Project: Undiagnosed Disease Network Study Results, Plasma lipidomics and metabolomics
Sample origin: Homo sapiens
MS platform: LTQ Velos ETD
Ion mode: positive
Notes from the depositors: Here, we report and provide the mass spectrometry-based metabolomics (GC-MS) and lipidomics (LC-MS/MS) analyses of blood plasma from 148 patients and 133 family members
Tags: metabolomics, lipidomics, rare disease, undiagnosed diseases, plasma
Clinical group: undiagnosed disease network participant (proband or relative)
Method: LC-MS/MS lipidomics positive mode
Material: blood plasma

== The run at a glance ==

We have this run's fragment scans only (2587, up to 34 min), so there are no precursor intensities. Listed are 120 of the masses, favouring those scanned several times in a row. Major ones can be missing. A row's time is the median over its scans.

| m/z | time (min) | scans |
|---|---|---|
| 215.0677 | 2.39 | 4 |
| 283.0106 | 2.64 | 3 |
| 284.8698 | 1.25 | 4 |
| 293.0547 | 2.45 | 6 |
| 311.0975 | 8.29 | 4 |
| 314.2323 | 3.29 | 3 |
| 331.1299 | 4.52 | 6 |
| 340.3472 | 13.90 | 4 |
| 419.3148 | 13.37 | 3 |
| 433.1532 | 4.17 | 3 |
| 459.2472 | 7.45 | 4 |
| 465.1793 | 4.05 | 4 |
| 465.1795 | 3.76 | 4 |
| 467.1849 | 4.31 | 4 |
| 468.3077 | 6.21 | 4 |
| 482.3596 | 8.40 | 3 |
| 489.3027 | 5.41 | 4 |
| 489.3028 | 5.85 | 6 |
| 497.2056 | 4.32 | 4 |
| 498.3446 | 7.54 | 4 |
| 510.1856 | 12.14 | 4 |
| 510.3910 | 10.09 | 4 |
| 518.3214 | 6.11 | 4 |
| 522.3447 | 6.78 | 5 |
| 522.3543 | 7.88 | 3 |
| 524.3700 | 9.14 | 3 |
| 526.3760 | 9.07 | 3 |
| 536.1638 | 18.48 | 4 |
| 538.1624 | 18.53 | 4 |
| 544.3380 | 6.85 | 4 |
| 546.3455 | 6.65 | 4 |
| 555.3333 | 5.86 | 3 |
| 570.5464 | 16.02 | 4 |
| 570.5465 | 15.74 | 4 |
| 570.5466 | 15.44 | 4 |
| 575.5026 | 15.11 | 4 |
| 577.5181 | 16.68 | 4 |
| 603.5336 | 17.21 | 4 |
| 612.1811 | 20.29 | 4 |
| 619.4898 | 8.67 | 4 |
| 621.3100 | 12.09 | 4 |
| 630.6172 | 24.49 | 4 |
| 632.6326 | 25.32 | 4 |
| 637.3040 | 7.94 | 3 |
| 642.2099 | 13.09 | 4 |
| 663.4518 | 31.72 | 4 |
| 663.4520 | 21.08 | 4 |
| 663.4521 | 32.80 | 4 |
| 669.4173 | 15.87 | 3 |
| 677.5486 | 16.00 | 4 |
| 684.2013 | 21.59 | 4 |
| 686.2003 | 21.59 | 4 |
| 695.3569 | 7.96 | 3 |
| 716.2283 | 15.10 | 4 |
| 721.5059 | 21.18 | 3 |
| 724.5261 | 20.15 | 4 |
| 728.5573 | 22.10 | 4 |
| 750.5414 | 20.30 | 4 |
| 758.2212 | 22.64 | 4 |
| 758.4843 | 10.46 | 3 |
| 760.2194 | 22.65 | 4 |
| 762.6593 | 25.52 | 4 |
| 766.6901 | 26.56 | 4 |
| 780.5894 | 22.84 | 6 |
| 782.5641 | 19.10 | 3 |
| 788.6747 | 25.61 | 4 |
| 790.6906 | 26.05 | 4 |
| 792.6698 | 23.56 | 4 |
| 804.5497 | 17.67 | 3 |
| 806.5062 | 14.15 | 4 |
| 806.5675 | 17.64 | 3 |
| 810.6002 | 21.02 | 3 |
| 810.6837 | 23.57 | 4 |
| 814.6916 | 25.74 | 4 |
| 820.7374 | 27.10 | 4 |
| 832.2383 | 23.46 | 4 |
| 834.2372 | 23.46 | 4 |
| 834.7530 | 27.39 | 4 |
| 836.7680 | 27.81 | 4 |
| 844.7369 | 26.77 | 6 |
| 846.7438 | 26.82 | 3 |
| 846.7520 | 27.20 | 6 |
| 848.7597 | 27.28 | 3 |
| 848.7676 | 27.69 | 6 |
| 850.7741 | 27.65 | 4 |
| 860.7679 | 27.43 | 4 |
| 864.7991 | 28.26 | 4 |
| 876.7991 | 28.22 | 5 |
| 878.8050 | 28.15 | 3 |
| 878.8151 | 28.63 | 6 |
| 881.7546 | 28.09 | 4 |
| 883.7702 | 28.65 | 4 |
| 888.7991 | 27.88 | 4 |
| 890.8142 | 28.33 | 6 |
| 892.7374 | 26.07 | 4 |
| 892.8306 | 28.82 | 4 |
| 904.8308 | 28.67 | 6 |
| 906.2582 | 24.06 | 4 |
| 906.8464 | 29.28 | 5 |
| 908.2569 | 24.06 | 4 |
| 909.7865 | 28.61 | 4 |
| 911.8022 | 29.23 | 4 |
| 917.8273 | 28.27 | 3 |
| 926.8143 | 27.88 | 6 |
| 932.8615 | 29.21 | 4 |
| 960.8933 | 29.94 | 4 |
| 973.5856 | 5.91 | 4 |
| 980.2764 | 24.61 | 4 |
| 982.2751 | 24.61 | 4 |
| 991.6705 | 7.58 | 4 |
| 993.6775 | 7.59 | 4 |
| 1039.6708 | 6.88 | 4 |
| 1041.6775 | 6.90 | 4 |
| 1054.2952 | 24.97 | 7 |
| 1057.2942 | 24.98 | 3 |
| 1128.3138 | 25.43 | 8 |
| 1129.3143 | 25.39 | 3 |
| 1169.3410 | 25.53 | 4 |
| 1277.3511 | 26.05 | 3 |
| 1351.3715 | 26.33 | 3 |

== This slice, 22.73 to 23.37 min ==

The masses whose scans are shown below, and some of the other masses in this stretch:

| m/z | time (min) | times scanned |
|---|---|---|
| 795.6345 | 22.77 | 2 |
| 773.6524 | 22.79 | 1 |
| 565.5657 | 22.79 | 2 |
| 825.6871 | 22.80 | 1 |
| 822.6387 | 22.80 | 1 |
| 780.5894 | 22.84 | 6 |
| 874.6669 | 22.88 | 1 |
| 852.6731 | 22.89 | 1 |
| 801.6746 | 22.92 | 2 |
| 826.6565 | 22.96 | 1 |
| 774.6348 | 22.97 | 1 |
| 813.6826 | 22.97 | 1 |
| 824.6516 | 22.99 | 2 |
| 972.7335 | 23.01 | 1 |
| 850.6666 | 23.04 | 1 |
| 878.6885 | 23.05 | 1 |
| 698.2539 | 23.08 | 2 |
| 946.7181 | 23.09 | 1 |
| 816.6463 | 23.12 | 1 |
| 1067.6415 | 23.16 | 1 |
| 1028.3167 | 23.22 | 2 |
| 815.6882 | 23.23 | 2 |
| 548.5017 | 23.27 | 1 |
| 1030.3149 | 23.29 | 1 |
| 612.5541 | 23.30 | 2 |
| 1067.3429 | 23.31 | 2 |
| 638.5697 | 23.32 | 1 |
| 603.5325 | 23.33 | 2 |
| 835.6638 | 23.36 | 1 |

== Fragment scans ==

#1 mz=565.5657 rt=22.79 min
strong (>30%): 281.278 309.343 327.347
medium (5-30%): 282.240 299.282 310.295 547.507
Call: The ion is C36H73N2O2+. This scan alone may not settle the call. Some main peaks are unassigned, so the spectrum may be mixed.

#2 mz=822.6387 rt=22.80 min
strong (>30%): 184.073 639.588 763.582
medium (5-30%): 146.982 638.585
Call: Tentatively the lipid PC O-40:5 (C48H88NO7P, [M+H]+).
Peaks: 639.588 C47H75+ | 638.585 C43H76NO2+ | 184.073 C5H15NO4P+

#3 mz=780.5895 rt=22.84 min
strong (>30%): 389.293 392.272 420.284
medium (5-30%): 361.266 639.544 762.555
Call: Ion formula probably C45H83NO7P+.
Peaks: 762.555 C45H79O7P+• | 389.293 C24H39NO3+•

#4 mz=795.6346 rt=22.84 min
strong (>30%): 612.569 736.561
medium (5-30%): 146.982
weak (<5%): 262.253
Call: Ion C44H89N2NaO6P+, likely [M+Na]+ of C44H89N2O6P; structure open. Likely class: Sphingolipids.
Peaks: 736.561 C41H80NNaO6P+ (loss of C3H9N) | 262.253 C18H32N+ | 146.982 C2H5NaO4P+

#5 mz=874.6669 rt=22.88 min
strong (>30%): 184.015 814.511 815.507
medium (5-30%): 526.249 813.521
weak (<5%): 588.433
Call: Ion formula probably C52H93NO7P+. This scan alone may not settle the call. Some main peaks are unassigned, so the spectrum may be mixed.

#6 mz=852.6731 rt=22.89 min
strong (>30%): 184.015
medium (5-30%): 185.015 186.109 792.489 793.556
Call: Tentatively the lipid PC 42:3 (C50H94NO8P, [M+H-H2O]+). What was isolated is the M+2 isotope of that ion.

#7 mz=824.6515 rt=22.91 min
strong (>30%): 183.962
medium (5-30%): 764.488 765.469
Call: Ion formula probably C48H91NO7P+. This scan alone may not settle the call.

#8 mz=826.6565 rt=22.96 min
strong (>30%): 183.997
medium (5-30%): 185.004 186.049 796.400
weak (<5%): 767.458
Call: Ion formula probably C48H91NO7P+. What was isolated is the M+2 isotope of that ion.

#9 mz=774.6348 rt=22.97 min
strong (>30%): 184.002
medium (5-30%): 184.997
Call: Ion formula probably C44H89NO7P+.

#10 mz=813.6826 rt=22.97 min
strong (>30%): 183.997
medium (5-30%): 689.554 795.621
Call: Ion formula probably C47H94N2O6P+. This scan alone may not settle the call. Some main peaks are unassigned, so the spectrum may be mixed.

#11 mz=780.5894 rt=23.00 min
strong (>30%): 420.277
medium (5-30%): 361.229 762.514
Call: Ion formula probably C45H83NO7P+. This scan alone may not settle the call.
Peaks: 420.277 C25H41O3P+•

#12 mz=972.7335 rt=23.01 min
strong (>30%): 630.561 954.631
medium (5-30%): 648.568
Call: Ion formula probably C54H102NO13+. This scan alone may not settle the call. Some main peaks are unassigned, so the spectrum may be mixed.

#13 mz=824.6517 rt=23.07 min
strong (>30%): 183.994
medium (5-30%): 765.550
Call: Ion C48H91NO7P+, likely [M+H]+ of C48H90NO7P; structure open. Likely class: Glycerophospholipids. This scan alone may not settle the call.

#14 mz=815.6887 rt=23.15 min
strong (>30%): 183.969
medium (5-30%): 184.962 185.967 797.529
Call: Ion formula probably C47H94N2O6P+. What was isolated is the M+2 isotope of that ion.

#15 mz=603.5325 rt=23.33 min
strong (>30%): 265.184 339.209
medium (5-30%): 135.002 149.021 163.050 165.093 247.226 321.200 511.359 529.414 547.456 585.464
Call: The ion is C39H71O4+. This scan alone may not settle the call. Some main peaks are unassigned, so the spectrum may be mixed.

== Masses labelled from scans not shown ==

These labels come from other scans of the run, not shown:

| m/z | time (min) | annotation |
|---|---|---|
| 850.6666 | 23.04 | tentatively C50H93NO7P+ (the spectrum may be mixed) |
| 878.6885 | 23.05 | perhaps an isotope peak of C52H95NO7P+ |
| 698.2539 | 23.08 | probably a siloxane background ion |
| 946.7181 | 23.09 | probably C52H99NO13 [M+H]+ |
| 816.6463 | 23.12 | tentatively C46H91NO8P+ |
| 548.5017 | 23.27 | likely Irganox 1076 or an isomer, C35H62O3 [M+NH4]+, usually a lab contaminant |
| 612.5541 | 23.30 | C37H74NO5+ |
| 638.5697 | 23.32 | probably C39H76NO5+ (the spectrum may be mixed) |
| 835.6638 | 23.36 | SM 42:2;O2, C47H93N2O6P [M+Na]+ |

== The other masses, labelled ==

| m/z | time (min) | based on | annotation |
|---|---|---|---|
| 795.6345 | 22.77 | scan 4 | probably C44H89N2O6P [M+Na]+ |
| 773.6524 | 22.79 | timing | probably [M+H]+ of the molecule that gives 795.6345 (C44H89N2O6P) |
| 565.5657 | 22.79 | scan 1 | probably C36H73N2O2+ (the spectrum may be mixed) |
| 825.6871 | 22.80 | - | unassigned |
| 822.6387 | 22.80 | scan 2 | tentatively PC O-40:5, C48H88NO7P [M+H]+ |
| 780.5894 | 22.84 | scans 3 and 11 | tentatively C45H83NO7P+ |
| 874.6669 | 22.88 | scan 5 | tentatively C52H93NO7P+ (the spectrum may be mixed) |
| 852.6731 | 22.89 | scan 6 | perhaps an isotope peak of C50H93NO7P+ |
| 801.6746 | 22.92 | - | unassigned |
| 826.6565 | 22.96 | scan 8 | perhaps an isotope peak of C48H91NO7P+ |
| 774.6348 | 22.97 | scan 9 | tentatively C44H89NO7P+ |
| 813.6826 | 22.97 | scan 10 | tentatively C47H94N2O6P+ (the spectrum may be mixed) |
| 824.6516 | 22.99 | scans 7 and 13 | probably C48H90NO7P [M+H]+ |
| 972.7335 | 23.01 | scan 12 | tentatively C54H102NO13+ (the spectrum may be mixed) |
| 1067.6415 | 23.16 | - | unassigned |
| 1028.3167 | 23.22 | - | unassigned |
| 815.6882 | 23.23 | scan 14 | perhaps an isotope peak of C47H94N2O6P+ |
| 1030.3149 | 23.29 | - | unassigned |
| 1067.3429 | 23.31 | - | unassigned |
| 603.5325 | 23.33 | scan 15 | probably C39H71O4+ (the spectrum may be mixed) |

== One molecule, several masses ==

- At 22.77 min, 2 masses probably come from one molecule, C44H89N2O6P: 795.6345 [M+Na]+ and 773.6524 [M+H]+.